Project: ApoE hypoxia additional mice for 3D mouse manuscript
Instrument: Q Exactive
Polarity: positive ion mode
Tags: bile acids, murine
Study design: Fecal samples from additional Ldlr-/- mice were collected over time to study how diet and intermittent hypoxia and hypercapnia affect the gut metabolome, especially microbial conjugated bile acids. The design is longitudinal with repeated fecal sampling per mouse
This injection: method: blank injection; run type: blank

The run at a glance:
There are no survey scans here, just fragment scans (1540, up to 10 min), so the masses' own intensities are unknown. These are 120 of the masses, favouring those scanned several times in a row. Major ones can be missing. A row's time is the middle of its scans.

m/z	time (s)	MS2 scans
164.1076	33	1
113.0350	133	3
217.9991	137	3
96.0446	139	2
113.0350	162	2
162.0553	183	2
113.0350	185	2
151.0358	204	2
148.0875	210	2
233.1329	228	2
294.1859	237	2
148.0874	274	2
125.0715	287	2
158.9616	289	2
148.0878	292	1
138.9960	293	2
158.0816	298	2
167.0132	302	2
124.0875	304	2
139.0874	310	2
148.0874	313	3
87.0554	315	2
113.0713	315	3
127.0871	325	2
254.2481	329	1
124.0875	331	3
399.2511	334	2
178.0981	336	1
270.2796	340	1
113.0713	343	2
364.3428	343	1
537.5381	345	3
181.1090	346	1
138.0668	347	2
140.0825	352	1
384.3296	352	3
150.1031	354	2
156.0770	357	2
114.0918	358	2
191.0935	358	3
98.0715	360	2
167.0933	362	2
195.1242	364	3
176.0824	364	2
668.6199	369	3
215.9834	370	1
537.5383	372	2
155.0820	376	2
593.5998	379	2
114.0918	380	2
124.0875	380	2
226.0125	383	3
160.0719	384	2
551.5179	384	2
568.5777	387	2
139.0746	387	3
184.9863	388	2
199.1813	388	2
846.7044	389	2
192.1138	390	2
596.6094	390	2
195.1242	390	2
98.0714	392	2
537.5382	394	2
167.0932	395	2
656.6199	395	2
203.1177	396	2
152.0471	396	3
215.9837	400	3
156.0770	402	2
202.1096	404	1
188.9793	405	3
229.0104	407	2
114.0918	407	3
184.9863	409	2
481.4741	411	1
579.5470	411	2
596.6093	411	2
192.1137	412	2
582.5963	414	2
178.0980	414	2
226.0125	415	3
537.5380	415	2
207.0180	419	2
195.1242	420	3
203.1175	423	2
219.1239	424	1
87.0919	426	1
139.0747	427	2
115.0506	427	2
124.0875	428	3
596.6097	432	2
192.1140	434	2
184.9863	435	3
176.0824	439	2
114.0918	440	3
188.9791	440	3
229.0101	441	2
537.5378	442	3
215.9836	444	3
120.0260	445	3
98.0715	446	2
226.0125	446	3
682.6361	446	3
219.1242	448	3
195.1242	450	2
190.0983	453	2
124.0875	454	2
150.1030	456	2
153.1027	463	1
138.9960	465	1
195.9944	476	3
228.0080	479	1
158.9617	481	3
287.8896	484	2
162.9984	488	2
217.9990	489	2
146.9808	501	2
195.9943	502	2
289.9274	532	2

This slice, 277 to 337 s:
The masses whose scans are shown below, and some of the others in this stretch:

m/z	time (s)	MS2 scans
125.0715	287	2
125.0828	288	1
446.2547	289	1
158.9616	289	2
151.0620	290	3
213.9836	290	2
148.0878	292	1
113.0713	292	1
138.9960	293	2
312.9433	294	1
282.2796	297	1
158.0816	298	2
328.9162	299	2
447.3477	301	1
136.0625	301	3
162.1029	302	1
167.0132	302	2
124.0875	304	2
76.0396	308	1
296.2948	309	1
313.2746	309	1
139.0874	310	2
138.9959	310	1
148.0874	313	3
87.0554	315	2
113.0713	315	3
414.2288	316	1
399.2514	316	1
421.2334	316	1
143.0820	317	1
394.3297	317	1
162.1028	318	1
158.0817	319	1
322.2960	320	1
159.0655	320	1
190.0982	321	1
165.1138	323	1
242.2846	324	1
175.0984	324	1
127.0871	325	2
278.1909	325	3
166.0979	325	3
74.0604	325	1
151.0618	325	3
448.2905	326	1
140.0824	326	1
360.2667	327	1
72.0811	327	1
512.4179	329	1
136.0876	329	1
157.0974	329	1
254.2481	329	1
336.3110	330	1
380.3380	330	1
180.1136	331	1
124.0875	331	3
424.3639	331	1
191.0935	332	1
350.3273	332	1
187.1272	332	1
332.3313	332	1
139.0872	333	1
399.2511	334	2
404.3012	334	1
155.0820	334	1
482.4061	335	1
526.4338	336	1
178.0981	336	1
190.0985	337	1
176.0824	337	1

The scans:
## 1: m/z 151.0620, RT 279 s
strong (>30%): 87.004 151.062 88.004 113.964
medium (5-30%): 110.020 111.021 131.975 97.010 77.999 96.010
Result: Tentative composition C5H12NO2S+. What was isolated is the M+1 isotope of that ion.

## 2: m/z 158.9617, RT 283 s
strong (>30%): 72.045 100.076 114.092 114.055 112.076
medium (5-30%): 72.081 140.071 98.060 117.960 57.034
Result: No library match. No confident formula.

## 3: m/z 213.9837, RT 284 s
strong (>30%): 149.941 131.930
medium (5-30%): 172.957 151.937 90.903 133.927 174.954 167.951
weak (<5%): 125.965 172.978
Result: Likely inorganic or metal-containing ion. (p = 0.80)

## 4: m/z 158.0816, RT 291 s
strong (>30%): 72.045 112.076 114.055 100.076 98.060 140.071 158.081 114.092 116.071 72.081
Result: Ion C7H12NO3+, likely [M+H]+ of C7H11NO3; structure open. (p = 0.95).
Possible structures for C7H11NO3 [M+H]+ (probability): 2-[[(E)-pent-2-enoyl]amino]acetic acid, CCC=CC(=O)NCC(=O)O (in silico) (0.12) | N,N-bis(2-oxopropyl)formamide, CC(=O)CN(C=O)CC(C)=O (0.07) | not listed (0.81)
Peak formulas, by exact mass: 72.045 = C3H6NO+ (C4H6O2 lost) | 72.081 = C4H10N+ (C3H2O3 lost) | 98.060 = C5H8NO+ (C2H4O2 lost) | 100.076 = C5H10NO+ (C2H2O2 lost) | 112.076 = C6H10NO+ (CH2O2 lost) | 114.055 = C5H8NO2+ (C2H4O lost) | 114.092 = C6H12NO+ (CO2 lost) | 116.071 = C5H10NO2+ (C2H2O lost) | 140.071 = C7H10NO2+ (H2O lost) | 158.081 = precursor

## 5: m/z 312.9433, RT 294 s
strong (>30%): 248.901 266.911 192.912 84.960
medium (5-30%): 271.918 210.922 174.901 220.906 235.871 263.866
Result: Likely inorganic or metal-containing ion. (p = 0.80)

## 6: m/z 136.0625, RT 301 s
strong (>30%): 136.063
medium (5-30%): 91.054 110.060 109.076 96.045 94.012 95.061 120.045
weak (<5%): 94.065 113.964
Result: Tentative composition C5H6N5+.

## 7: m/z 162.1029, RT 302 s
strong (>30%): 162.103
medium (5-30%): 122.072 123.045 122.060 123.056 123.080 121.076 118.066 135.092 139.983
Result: Tentative composition C9H12N3+.

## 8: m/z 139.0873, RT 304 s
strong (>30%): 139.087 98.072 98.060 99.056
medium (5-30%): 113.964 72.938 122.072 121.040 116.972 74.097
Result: Tentative composition C7H11N2O+. This spectrum alone may not be enough to confirm it. (p = 0.66).
Peak formulas, by exact mass: 98.060 = C5H8NO+ (C2H3N lost) | 99.056 = C4H7N2O+ (C3H4 lost) | 139.087 = precursor

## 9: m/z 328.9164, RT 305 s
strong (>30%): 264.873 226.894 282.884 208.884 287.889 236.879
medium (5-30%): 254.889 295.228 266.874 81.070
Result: Likely inorganic or metal-containing ion. (p = 0.80)

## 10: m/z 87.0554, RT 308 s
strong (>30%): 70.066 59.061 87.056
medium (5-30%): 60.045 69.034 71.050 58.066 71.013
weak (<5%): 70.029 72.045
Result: Ion C3H7N2O+, likely [M+H]+ of C3H6N2O; structure open.

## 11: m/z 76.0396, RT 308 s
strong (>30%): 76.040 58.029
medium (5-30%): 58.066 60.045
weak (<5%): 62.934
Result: Ion C2H6NO2+, likely [M+H]+ of C2H5NO2; structure open. (p = 0.99). Likely class: Carboxylic acids and derivatives.
Possible structures for C2H5NO2 [M+H]+ (probability): Glycine, NCC(=O)O (0.45) | not listed (0.55)
Peak formulas, by exact mass: 58.029 = C2H4NO+ (H2O lost) | 76.040 = precursor

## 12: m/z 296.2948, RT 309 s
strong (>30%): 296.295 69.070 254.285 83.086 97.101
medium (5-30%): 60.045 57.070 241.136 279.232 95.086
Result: Ion formula C19H38NO+; adduct and structure open. (p = 0.98).
Peak formulas, by exact mass: 57.070 = C4H9+ | 60.045 = C2H6NO+ | 69.070 = C5H9+ | 83.086 = C6H11+ | 95.086 = C7H11+ | 97.101 = C7H13+ (C12H25NO lost) | 254.285 = C17H36N+ (C2H2O lost) | 296.295 = precursor

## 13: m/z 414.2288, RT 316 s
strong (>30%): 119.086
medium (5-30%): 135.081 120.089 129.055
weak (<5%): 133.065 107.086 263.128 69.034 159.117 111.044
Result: Ion C24H32NO5+, likely [M+NH4]+ of C24H28O5; structure open. (p = 0.94).
Peak formulas, by exact mass: 107.086 = C8H11+ | 119.086 = C9H11+ | 129.055 = C6H9O3+ | 133.065 = C9H9O+ | 135.081 = C9H11O+

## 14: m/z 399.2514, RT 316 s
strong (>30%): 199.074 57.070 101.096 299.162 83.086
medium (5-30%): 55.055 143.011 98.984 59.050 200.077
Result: Tri(butoxyethyl)phosphate, CCCCOCCOP(=O)(OCCOCCCC)OCCOCCCC; C18H39O7P, [M+H]+. No standard was run. (p = 0.97).
Possible structures for C18H39O7P [M+H]+ (probability): Tri(butoxyethyl)phosphate, CCCCOCCOP(=O)(OCCOCCCC)OCCOCCCC (0.97) | not listed (0.03)
Peak formulas, by exact mass: 55.055 = C4H7+ | 57.070 = C4H9+ | 59.050 = C3H7O+ | 83.086 = C6H11+ | 98.984 = H4O4P+ | 101.096 = C6H13O+ | 143.011 = C2H8O5P+ | 199.074 = C6H16O5P+ | 299.162 = C12H28O6P+ (C6H12O lost)

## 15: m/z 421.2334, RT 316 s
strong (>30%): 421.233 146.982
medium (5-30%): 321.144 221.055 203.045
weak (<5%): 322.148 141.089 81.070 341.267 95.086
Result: Appears at about the same time as scan 14, and the two masses fit one molecule, C18H39O7P, as [M+H]+ there and [M+Na]+ here. The ion is then C18H39NaO7P+.
Possible structures for C18H39O7P [M+Na]+ (probability): Tri(butoxyethyl)phosphate, CCCCOCCOP(=O)(OCCOCCCC)OCCOCCCC (0.17) | not listed (0.83)
Peak formulas, by exact mass: 141.089 = C6H14NaO2+ | 146.982 = C2H5NaO4P+ | 203.045 = C6H13NaO4P+ | 221.055 = C6H15NaO5P+ | 321.144 = C12H27NaO6P+ (C6H12O lost) | 421.233 = precursor

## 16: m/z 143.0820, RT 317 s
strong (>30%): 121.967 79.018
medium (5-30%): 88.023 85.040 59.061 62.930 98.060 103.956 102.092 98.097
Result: Ion C6H11N2O2+, likely [M+H]+ of C6H10N2O2; structure open. Much of the strong signal is not assigned to this ion.

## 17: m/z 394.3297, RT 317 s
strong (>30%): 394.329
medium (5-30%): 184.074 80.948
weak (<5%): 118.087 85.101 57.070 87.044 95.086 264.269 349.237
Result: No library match. No confident formula. Fragments with one fitting formula: 118.087 C5H12NO2+, 95.086 C7H11+, 87.044 C4H7O2+, 85.101 C6H13+, 57.070 C4H9+.

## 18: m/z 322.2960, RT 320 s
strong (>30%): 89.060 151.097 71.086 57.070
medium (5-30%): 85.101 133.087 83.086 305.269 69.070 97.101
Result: Likely 2-[2-(2-undecoxyethoxy)ethoxy]ethanol, CCCCCCCCCCCOCCOCCOCCO or a close isomer (C17H36O4, [M+NH4]+). (p = 0.71).
Peak formulas, by exact mass: 57.070 = C4H9+ | 69.070 = C5H9+ | 71.086 = C5H11+ | 83.086 = C6H11+ | 85.101 = C6H13+ | 97.101 = C7H13+ | 151.097 = C6H15O4+ (C11H25N lost) | 305.269 = C17H37O4+ (NH3 lost)

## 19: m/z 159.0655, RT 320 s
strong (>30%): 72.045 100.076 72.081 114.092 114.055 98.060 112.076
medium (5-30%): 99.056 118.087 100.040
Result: Tentative composition C7H11O4+. Much of the strong signal is not assigned to this ion.

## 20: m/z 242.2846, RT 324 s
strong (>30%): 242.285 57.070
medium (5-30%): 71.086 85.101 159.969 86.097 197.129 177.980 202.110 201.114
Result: Ion formula C16H36N+; adduct and structure open.

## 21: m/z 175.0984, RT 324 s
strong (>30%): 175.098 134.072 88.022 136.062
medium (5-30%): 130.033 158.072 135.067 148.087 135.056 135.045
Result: Tentative composition C9H11N4+. This spectrum alone may not be enough to confirm it.

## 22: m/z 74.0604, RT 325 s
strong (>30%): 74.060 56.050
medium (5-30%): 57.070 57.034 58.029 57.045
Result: Ion C3H8NO+, likely [M+H]+ of C3H7NO; structure open. (p = 0.89).
Possible structures for C3H7NO [M+H]+ (probability): Aminoacetone, CC(=O)CN (0.51) | not listed (0.49)
Peak formulas, by exact mass: 56.050 = C3H6N+ (H2O lost) | 57.034 = C3H5O+ (NH3 lost) | 58.029 = C2H4NO+ (CH4 lost) | 74.060 = precursor

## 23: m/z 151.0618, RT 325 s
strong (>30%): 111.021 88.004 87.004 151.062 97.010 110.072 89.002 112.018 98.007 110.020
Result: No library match. No confident formula.

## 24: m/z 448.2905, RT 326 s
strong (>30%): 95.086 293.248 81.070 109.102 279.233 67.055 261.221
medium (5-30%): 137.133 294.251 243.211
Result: Ion C22H42NO8+, likely [M+NH4]+ of C22H38O8; structure open. (p = 0.91).
Peak formulas, by exact mass: 67.055 = C5H7+ | 81.070 = C6H9+ | 95.086 = C7H11+ | 109.102 = C8H13+ | 137.133 = C10H17+ | 243.211 = C18H27+ | 279.233 = C18H31O2+ (C4H11NO6 lost) | 293.248 = C19H33O2+ (C3H9NO6 lost)

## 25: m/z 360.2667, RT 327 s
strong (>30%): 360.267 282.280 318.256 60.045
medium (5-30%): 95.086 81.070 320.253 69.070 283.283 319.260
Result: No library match. No confident formula. Neutral losses: C2H2O to 318.256. Fragments with one fitting formula: 95.086 C7H11+, 81.070 C6H9+, 69.070 C5H9+, 60.045 C2H6NO+.

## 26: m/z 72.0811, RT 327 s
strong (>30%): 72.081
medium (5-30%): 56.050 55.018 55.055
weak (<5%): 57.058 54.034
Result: Tentative composition C4H10N+. This spectrum alone may not be enough to confirm it. (p = 0.51).
Possible structures for C4H9N [M+H]+ (probability): Pyrrolidine, C1CCNC1 (0.20) | 3-Buten-1-amine, C=CCCN (0.04) | not listed (0.76)
Peak formulas, by exact mass: 55.055 = C4H7+ (NH3 lost) | 56.050 = C3H6N+ (CH4 lost) | 72.081 = precursor

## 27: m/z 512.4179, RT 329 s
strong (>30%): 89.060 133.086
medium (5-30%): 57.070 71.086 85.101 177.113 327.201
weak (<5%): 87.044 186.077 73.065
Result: [M+NH4]+ of C26H54O8; a weak lead is Dodecylheptaglycol, CCCCCCCCCCCCOCCOCCOCCOCCOCCOCCOCCO or something close to it. (p = 0.52).
Peak formulas, by exact mass: 57.070 = C4H9+ | 71.086 = C5H11+ | 73.065 = C4H9O+ | 85.101 = C6H13+ | 87.044 = C4H7O2+ | 89.060 = C4H9O2+ | 133.086 = C6H13O3+ | 177.113 = C8H17O4+ | 186.077 = C8H12NO4+ | 327.201 = C14H31O8+ (C12H27N lost)

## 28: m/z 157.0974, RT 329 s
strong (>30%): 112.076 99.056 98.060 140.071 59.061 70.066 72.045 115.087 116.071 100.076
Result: Ion formula C7H13N2O2+; adduct and structure open. (p = 0.99).
Peak formulas, by exact mass: 59.061 = C2H7N2+ (C5H6O2 lost) | 70.066 = C4H8N+ (C3H5NO2 lost) | 72.045 = C3H6NO+ (C4H7NO lost) | 98.060 = C5H8NO+ (C2H5NO lost) | 99.056 = C4H7N2O+ (C3H6O lost) | 100.076 = C5H10NO+ (C2H3NO lost) | 112.076 = C6H10NO+ (CH3NO lost) | 115.087 = C5H11N2O+ (C2H2O lost) | 116.071 = C5H10NO2+ (C2H3N lost) | 140.071 = C7H10NO2+ (NH3 lost)

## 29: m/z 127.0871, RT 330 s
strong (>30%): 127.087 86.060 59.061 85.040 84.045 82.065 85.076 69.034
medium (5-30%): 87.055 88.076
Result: Ion formula C6H11N2O+; adduct and structure open. (p = 0.99).
Peak formulas, by exact mass: 59.061 = C2H7N2+ (C4H4O lost) | 69.034 = C4H5O+ (C2H6N2 lost) | 82.065 = C5H8N+ (CH3NO lost) | 84.045 = C4H6NO+ (C2H5N lost) | 85.040 = C3H5N2O+ (C3H6 lost) | 85.076 = C4H9N2+ (C2H2O lost) | 86.060 = C4H8NO+ (C2H3N lost) | 87.055 = C3H7N2O+ (C3H4 lost) | 88.076 = C4H10NO+ (C2HN lost) | 127.087 = precursor

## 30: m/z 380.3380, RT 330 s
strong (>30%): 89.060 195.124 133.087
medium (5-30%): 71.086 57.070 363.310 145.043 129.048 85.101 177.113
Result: Likely 3,6,9,12-Tetraoxatetracosan-1-ol, CCCCCCCCCCCCOCCOCCOCCOCCO or a close isomer (C20H42O5, [M+NH4]+). (p = 0.77).
Peak formulas, by exact mass: 57.070 = C4H9+ | 71.086 = C5H11+ | 85.101 = C6H13+ | 195.124 = C8H19O5+ (C12H27N lost)

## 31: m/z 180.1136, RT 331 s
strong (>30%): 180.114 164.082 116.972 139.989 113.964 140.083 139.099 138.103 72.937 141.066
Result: Tentative composition C9H14N3O+. Another ion of the same compound would help confirm this.

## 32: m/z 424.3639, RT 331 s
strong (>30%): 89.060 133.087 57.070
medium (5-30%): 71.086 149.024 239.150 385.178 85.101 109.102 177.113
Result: Likely Laureth-5, CCCCCCCCCCCCOCCOCCOCCOCCOCCO or a close isomer (C22H46O6, [M+NH4]+). (p = 0.73).
Peak formulas, by exact mass: 57.070 = C4H9+ | 71.086 = C5H11+ | 85.101 = C6H13+ | 109.102 = C8H13+ | 239.150 = C10H23O6+ (C12H27N lost)

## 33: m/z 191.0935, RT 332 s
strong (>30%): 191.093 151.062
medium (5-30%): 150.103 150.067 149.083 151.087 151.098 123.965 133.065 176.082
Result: Tentative composition C9H11N4O+. (p = 0.77).
Peak formulas, by exact mass: 149.083 = C7H9N4+ (C2H2O lost) | 150.067 = C7H8N3O+ (C2H3N lost) | 151.062 = C6H7N4O+ (C3H4 lost) | 151.087 = C8H11N2O+ (CN2 lost) | 191.093 = precursor

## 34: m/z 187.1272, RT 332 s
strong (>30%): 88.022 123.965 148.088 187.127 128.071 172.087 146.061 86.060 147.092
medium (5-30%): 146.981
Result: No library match. No confident formula.

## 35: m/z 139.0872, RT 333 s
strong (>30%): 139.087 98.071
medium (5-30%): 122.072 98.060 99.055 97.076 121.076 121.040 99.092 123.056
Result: Tentative composition C7H11N2O+. (p = 0.81).
Peak formulas, by exact mass: 97.076 = C5H9N2+ (C2H2O lost) | 98.060 = C5H8NO+ (C2H3N lost) | 99.055 = C4H7N2O+ (C3H4 lost) | 121.076 = C7H9N2+ (H2O lost) | 123.056 = C6H7N2O+ (CH4 lost) | 139.087 = precursor

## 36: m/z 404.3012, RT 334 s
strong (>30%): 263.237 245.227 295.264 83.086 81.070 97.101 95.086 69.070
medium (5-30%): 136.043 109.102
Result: Ion C21H42NO6+, likely [M+NH4]+ of C21H38O6; structure open. (p = 0.93).
Peak formulas, by exact mass: 69.070 = C5H9+ | 81.070 = C6H9+ | 83.086 = C6H11+ | 95.086 = C7H11+ | 97.101 = C7H13+ | 109.102 = C8H13+ | 245.227 = C18H29+ | 263.237 = C18H31O+ | 295.264 = C19H35O2+ (C2H7NO4 lost)

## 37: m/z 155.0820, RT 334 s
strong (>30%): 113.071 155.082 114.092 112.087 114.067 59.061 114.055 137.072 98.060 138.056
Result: Ion formula C7H11N2O2+; adduct and structure open. (p = 0.99).
Peak formulas, by exact mass: 59.061 = C2H7N2+ (C5H4O2 lost) | 98.060 = C5H8NO+ (C2H3NO lost) | 113.071 = C5H9N2O+ (C2H2O lost) | 114.055 = C5H8NO2+ (C2H3N lost) | 137.072 = C7H9N2O+ (H2O lost) | 138.056 = C7H8NO2+ (NH3 lost) | 155.082 = precursor

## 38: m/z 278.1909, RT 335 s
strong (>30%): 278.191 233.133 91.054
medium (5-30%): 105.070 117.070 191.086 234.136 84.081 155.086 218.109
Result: Ion formula C20H24N+; adduct and structure open. (p = 1.00).
Peak formulas, by exact mass: 84.081 = C5H10N+ (C15H14 lost) | 91.054 = C7H7+ (C13H17N lost) | 105.070 = C8H9+ (C12H15N lost) | 117.070 = C9H9+ (C11H15N lost) | 155.086 = C12H11+ (C8H13N lost) | 191.086 = C15H11+ (C5H13N lost) | 218.109 = C17H14+• | 233.133 = C18H17+ (C2H7N lost) | 278.191 = precursor

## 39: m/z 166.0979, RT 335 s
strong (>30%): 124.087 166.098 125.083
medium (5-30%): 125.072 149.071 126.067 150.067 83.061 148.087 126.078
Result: Ion formula C8H12N3O+; adduct and structure open. (p = 0.96).
Peak formulas, by exact mass: 83.061 = C4H7N2+ (C4H5NO lost) | 124.087 = C6H10N3+ (C2H2O lost) | 125.072 = C6H9N2O+ (C2H3N lost) | 126.067 = C5H8N3O+ (C3H4 lost) | 148.087 = C8H10N3+ (H2O lost) | 149.071 = C8H9N2O+ (NH3 lost) | 150.067 = C7H8N3O+ (CH4 lost) | 166.098 = precursor

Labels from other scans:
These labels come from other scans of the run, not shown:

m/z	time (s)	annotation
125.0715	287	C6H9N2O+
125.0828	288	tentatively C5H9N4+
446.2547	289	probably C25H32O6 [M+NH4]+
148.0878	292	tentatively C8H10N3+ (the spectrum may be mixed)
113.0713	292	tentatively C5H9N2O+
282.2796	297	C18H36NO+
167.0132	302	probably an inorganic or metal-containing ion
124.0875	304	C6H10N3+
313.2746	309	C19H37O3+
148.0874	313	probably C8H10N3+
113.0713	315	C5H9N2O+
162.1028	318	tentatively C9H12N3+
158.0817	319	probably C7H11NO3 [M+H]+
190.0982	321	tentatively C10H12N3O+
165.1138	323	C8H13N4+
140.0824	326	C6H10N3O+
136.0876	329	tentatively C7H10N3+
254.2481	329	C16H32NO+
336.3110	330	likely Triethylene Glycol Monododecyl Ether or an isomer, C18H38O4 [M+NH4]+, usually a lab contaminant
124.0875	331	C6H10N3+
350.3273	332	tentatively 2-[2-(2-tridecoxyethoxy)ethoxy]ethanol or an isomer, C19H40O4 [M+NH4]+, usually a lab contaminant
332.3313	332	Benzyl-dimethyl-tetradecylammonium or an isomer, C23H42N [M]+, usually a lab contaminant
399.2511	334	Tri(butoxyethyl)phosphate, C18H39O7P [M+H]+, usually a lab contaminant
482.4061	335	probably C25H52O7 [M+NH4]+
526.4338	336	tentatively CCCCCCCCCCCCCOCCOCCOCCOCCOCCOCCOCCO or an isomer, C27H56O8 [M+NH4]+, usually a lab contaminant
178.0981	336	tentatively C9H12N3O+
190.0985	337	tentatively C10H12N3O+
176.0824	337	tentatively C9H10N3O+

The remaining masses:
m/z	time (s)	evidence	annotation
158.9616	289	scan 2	unknown
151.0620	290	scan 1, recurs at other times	perhaps an isotope peak of C5H12NO2S+ (perhaps background, or a peak's tail)
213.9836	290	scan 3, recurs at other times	probably an inorganic or metal-containing ion (perhaps background, or a peak's tail)
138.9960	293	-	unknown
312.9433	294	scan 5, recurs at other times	probably an inorganic or metal-containing ion (perhaps background, or a peak's tail)
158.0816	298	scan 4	probably C7H11NO3 [M+H]+
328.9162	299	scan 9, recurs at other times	probably an inorganic or metal-containing ion (perhaps background, or a peak's tail)
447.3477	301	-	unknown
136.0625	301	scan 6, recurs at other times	tentatively C5H6N5+ (perhaps background, or a peak's tail)
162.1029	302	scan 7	tentatively C9H12N3+
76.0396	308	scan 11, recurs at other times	probably C2H5NO2 [M+H]+ (perhaps background, or a peak's tail)
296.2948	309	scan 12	C19H38NO+
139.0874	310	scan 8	tentatively C7H11N2O+
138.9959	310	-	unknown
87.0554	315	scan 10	probably C3H6N2O [M+H]+
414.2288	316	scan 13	probably C24H28O5 [M+NH4]+
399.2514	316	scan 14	Tri(butoxyethyl)phosphate, C18H39O7P [M+H]+, usually a lab contaminant
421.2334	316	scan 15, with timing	probably [M+Na]+ of the molecule that gives 399.2514 (Tri(butoxyethyl)phosphate), usually a lab contaminant
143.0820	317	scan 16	probably C6H10N2O2 [M+H]+ (the spectrum may be mixed)
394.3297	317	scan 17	unknown
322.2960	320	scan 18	likely 2-[2-(2-undecoxyethoxy)ethoxy]ethanol or an isomer, C17H36O4 [M+NH4]+, usually a lab contaminant
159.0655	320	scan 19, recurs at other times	tentatively C7H11O4+ (the spectrum may be mixed) (perhaps background, or a peak's tail)
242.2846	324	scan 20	probably C16H36N+
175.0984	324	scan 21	tentatively C9H11N4+
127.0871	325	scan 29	C6H11N2O+
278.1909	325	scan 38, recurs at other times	C20H24N+ (perhaps background, or a peak's tail)
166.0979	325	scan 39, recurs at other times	C8H12N3O+ (perhaps background, or a peak's tail)
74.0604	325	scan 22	probably C3H7NO [M+H]+
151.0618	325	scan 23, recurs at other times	unknown (perhaps background, or a peak's tail)
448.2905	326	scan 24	probably C22H38O8 [M+NH4]+
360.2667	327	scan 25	unknown
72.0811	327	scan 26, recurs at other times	tentatively C4H10N+ (perhaps background, or a peak's tail)
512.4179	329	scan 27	tentatively Dodecylheptaglycol or an isomer, C26H54O8 [M+NH4]+, usually a lab contaminant
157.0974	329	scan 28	C7H13N2O2+
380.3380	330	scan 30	likely 3,6,9,12-Tetraoxatetracosan-1-ol or an isomer, C20H42O5 [M+NH4]+, usually a lab contaminant
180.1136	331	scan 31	tentatively C9H14N3O+
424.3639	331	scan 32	likely Laureth-5 or an isomer, C22H46O6 [M+NH4]+, usually a lab contaminant
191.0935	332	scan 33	tentatively C9H11N4O+
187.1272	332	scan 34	unknown
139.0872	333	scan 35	tentatively C7H11N2O+
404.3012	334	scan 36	probably C21H38O6 [M+NH4]+
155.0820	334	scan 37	C7H11N2O2+

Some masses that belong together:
- At 316 s, 2 masses probably come from one molecule, Tri(butoxyethyl)phosphate (C18H39O7P), usually a lab contaminant: 399.2514 [M+H]+ and 421.2334 [M+Na]+.